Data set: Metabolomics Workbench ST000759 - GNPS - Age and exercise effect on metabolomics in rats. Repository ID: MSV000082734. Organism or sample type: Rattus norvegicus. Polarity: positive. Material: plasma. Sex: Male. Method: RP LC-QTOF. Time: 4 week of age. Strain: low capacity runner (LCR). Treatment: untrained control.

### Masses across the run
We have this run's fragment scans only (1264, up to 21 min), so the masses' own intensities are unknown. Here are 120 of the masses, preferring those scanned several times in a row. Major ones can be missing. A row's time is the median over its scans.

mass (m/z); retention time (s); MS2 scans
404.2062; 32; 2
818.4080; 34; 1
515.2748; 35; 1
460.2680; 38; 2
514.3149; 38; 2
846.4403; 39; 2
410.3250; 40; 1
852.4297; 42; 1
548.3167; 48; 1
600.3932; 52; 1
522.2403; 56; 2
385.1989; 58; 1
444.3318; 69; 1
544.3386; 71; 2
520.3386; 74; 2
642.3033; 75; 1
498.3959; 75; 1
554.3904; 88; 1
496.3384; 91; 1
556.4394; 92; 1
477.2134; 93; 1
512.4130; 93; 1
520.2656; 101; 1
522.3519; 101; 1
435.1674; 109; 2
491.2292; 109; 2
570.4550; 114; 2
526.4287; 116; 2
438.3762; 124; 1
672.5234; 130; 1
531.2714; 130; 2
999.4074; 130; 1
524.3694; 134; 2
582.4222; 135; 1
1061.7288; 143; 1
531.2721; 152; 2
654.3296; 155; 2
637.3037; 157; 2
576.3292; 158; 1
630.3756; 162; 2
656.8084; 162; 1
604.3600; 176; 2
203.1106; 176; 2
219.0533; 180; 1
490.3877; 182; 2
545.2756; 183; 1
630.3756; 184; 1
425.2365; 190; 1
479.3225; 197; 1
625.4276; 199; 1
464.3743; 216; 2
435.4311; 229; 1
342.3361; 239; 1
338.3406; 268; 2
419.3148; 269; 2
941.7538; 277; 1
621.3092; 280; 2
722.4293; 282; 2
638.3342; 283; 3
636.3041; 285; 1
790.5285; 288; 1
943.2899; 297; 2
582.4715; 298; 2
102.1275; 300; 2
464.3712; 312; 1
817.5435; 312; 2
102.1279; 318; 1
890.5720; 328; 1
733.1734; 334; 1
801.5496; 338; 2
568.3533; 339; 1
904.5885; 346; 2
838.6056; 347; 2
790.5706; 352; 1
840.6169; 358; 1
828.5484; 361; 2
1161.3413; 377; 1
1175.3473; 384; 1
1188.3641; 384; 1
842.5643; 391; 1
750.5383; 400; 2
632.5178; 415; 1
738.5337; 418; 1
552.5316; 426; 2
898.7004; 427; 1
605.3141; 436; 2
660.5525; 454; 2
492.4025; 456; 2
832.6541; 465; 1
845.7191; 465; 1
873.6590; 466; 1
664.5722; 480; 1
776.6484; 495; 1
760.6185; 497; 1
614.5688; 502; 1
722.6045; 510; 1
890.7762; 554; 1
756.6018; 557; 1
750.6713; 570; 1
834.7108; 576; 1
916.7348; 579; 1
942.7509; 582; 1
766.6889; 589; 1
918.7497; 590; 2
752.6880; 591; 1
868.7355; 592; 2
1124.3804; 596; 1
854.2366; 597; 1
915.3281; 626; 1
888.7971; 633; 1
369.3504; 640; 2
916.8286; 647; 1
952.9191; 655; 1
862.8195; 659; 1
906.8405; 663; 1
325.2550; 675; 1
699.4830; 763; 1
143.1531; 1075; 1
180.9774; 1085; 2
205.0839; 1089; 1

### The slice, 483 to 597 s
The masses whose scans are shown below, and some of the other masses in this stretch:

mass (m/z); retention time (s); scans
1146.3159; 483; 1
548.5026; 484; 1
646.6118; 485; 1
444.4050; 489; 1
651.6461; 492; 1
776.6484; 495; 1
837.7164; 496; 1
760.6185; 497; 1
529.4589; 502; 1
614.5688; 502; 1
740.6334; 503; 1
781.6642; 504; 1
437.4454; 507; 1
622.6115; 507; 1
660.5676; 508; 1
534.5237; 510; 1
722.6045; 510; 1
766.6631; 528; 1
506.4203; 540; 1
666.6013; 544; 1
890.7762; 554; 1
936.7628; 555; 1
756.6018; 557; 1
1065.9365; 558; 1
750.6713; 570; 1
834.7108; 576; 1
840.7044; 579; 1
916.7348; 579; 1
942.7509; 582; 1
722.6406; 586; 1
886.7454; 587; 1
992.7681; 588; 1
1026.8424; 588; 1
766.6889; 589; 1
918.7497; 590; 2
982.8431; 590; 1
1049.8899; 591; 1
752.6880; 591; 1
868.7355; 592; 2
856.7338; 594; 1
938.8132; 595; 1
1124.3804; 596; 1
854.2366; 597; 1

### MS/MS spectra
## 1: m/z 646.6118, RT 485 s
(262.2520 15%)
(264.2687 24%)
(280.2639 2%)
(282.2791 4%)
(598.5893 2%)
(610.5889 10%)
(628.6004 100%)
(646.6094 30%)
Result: Ion formula C42H80NO3+; adduct and structure open. Estimated probability 0.99. Likely class: Sphingolipids.
Annotated peaks:
262.2520 = C18H32N+
264.2687 = C18H34N+
610.5889 = C42H76NO+ loss of 2 H2O
628.6004 = C42H78NO2+ loss of H2O
646.6094 = C42H80NO3+ precursor

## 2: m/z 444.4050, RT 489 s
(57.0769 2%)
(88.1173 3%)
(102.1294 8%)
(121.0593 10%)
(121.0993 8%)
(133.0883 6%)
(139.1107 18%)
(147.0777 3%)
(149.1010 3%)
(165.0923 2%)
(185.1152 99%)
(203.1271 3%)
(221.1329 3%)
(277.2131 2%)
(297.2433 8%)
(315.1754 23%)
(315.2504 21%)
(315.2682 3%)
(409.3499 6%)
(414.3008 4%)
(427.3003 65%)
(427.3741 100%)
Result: Ion formula probably C26H54NO4+. This spectrum alone may not be enough to confirm it.

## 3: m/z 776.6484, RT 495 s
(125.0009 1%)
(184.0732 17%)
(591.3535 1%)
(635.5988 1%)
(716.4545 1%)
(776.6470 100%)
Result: [M+H]+ of PC O-36:0, C44H90NO7P (rule-based lipid annotation).
Annotated peaks:
184.0732 = C5H15NO4P+
635.5988 = C41H79O4+
776.6470 = C44H91NO7P+ precursor

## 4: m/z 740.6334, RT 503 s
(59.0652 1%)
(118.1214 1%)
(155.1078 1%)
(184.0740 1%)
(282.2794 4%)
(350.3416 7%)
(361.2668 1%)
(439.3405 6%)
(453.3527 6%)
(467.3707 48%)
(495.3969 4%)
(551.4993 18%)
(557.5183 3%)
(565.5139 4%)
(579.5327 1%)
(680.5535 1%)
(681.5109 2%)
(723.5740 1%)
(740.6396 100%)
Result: Ion formula probably C44H86NO7+.
Annotated peaks:
282.2794 = C18H36NO+
350.3416 = C23H44NO+
439.3405 = C26H47O5+
467.3707 = C28H51O5+
551.4993 = C35H67O4+
740.6396 = C44H86NO7+ precursor

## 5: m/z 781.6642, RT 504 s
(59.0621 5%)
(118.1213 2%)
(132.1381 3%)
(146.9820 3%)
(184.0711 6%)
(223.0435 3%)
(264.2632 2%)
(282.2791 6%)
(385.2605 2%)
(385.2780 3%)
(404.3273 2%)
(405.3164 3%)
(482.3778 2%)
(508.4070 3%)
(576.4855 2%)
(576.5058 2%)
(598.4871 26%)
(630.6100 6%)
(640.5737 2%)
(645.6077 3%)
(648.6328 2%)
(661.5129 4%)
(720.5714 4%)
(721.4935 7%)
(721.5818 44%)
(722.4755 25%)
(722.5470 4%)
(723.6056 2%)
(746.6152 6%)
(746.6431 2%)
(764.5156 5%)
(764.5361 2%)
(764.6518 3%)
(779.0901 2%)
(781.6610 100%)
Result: Ion formula probably C46H89N2O7+. This ion alone may not settle the call. Estimated probability 0.88.
Annotated peaks:
132.1381 = C7H18NO+
282.2791 = C18H36NO+
405.3164 = C29H41O+
576.4855 = C32H66NO7+
630.6100 = C41H78N2O2+•
645.6077 = C45H77N2+
721.5818 = C43H79NO7+•
781.6610 = C46H89N2O7+ precursor

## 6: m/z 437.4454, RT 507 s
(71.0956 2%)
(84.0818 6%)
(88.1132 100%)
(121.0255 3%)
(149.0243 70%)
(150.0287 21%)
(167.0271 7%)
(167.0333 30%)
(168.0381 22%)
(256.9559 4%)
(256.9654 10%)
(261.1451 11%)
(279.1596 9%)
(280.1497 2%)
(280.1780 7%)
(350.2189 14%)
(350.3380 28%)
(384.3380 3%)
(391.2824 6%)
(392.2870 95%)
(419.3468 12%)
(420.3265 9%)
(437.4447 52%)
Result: Low-mass fragments fit 88.1132 C5H14N+, 84.0818 C5H10N+.

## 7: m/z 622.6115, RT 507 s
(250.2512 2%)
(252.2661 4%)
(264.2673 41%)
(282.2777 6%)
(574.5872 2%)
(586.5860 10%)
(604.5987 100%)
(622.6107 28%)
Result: Fragments are those of a ceramide. Mass fits Cer 18:1;O2/22:0, C40H79NO3, as [M+H]+.
Annotated peaks:
264.2673 = C18H34N+
282.2777 = C18H36NO+
604.5987 = C40H78NO2+ loss of H2O
622.6107 = C40H80NO3+ precursor

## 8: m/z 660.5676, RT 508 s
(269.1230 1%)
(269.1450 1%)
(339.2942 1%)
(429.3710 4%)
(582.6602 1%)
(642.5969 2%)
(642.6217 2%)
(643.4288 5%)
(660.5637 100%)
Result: Elutes with scan 7, and together they fit one molecule, C40H79NO3, as [M+H]+ there and [M+K]+ here. So this ion is probably C40H79KNO3+.

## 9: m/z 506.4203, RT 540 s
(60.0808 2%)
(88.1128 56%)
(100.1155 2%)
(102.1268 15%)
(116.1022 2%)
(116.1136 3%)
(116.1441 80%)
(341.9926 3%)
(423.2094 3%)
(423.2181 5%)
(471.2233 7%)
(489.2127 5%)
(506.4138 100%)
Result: Formula candidates: C31H56NO4+ 0.53; C28H60NO4S+ 0.08. If C31H56NO4+: assigned ions: 116.1441 C7H18N+, 102.1268 C6H16N+, 88.1128 C5H14N+.

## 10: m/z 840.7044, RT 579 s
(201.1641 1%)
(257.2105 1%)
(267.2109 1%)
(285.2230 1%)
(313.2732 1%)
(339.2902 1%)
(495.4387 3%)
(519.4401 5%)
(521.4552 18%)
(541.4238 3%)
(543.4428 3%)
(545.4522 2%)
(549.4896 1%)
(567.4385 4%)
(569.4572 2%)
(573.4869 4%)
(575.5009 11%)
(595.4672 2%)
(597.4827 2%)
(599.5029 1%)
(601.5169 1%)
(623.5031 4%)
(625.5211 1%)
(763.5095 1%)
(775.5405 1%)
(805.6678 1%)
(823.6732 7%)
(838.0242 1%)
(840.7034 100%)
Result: Ion formula C53H94NO6+; adduct and structure open. Estimated probability 0.96. Likely class: Glycerolipids.
Annotated peaks:
267.2109 = C20H27+
285.2230 = C20H29O+
313.2732 = C19H37O3+
339.2902 = C21H39O3+
495.4387 = C31H59O4+
519.4401 = C33H59O4+
521.4552 = C33H61O4+
541.4238 = C35H57O4+
543.4428 = C35H59O4+
549.4896 = C35H65O4+
567.4385 = C37H59O4+
569.4572 = C37H61O4+
573.4869 = C37H65O4+
575.5009 = C37H67O4+
599.5029 = C39H67O4+
601.5169 = C39H69O4+
623.5031 = C41H67O4+
625.5211 = C41H69O4+
805.6678 = C53H89O5+ loss of H2O + NH3
840.7034 = C53H94NO6+ precursor

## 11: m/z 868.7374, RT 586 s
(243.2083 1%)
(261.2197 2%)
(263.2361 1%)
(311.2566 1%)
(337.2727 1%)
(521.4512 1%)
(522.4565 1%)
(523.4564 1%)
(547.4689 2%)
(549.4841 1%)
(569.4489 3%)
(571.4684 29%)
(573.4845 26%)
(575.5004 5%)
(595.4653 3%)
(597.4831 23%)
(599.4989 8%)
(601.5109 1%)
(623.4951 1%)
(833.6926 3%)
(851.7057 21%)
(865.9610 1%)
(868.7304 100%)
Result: The ion is best explained as C55H98NO6+.
Annotated peaks:
261.2197 = C18H29O+
337.2727 = C21H37O3+
547.4689 = C35H63O4+
571.4684 = C37H63O4+
573.4845 = C37H65O4+
575.5004 = C37H67O4+
599.4989 = C39H67O4+
868.7304 = C55H98NO6+ precursor

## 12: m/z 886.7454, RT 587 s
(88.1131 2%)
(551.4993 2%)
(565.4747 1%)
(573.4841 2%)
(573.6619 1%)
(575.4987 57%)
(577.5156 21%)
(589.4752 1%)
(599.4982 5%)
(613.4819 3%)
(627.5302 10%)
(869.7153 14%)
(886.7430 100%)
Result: Ion formula C55H100NO7+; adduct and structure open.

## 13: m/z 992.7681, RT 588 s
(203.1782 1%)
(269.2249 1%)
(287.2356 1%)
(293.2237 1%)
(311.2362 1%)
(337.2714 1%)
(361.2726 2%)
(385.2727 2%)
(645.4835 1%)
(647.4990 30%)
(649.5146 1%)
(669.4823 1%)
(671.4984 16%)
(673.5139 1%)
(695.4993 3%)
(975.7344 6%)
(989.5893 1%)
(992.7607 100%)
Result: The ion is best explained as C65H102NO6+.
Annotated peaks:
203.1782 = C15H23+
269.2249 = C20H29+
361.2726 = C23H37O3+
385.2727 = C25H37O3+
647.4990 = C43H67O4+
695.4993 = C47H67O4+
992.7607 = C65H102NO6+ precursor

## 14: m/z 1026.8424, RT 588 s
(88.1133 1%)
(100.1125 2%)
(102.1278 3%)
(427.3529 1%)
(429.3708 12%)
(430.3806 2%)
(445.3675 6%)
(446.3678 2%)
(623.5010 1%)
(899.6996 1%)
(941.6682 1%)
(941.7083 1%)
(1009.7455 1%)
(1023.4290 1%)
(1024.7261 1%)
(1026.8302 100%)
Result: Low-mass fragments fit 102.1278 C6H16N+, 100.1125 C6H14N+.

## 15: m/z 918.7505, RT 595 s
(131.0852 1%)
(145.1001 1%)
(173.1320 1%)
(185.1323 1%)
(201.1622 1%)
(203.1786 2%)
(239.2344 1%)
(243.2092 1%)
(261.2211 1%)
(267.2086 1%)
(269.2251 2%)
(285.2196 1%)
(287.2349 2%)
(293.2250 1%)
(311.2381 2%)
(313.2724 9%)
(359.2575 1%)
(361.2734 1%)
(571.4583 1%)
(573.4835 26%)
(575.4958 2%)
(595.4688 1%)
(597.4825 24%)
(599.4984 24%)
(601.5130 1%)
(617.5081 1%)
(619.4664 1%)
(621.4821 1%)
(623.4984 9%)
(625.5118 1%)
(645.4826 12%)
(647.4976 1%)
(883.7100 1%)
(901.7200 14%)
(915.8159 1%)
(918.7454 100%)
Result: Level 4: C59H100NO6+.
Annotated peaks:
203.1786 = C15H23+
269.2251 = C20H29+
285.2196 = C20H29O+
287.2349 = C20H31O+
311.2381 = C22H31O+
313.2724 = C19H37O3+
573.4835 = C37H65O4+
918.7454 = C59H100NO6+ precursor

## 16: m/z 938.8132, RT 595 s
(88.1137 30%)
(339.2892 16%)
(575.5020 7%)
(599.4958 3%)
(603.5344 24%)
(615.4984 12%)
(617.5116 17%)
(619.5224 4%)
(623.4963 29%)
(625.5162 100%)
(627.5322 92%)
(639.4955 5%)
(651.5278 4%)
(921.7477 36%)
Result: Ion formula C60H108NO6+; adduct and structure open. Estimated probability 0.97. Likely class: Glycerolipids.
Annotated peaks:
339.2892 = C21H39O3+
575.5020 = C37H67O4+
603.5344 = C39H71O4+
615.4984 = C39H67O5+
617.5116 = C39H69O5+
625.5162 = C41H69O4+
627.5322 = C41H71O4+
639.4955 = C41H67O5+

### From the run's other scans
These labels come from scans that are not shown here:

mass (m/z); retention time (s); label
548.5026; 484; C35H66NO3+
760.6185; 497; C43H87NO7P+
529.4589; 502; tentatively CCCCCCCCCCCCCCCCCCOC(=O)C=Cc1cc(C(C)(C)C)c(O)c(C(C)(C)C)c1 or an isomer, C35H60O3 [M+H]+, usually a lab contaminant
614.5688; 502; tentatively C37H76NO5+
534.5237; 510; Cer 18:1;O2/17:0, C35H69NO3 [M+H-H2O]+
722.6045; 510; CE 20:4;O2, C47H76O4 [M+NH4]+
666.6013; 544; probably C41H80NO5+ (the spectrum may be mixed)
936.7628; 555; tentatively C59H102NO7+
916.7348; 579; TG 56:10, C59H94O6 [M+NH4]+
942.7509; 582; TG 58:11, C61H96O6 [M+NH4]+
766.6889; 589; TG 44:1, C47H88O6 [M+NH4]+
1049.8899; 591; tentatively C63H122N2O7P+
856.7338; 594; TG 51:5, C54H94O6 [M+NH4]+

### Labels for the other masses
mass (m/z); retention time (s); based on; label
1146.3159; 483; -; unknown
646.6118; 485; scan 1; C42H80NO3+
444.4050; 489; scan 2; tentatively C26H54NO4+
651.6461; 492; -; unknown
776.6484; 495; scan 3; PC O-36:0, C44H90NO7P [M+H]+
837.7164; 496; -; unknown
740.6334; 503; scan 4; tentatively C44H86NO7+
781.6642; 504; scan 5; tentatively C46H89N2O7+
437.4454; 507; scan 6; unknown
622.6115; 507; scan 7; Cer 18:1;O2/22:0, C40H79NO3 [M+H]+
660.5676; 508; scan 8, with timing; probably [M+K]+ of the molecule that gives 622.6115 (Cer 18:1;O2/22:0)
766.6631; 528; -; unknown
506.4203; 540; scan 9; unknown
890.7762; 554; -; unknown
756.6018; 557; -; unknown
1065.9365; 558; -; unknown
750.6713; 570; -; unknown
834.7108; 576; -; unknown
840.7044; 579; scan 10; C53H94NO6+
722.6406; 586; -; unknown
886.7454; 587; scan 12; probably C55H100NO7+
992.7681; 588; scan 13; C65H102NO6+
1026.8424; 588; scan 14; unknown
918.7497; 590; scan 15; C59H100NO6+
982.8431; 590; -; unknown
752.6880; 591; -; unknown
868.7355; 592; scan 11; C55H98NO6+
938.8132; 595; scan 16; C60H108NO6+
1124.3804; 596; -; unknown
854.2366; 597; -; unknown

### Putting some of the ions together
- At 507 s, 2 masses probably come from one molecule, Cer 18:1;O2/22:0 (C40H79NO3): 622.6115 [M+H]+ and 660.5676 [M+K]+.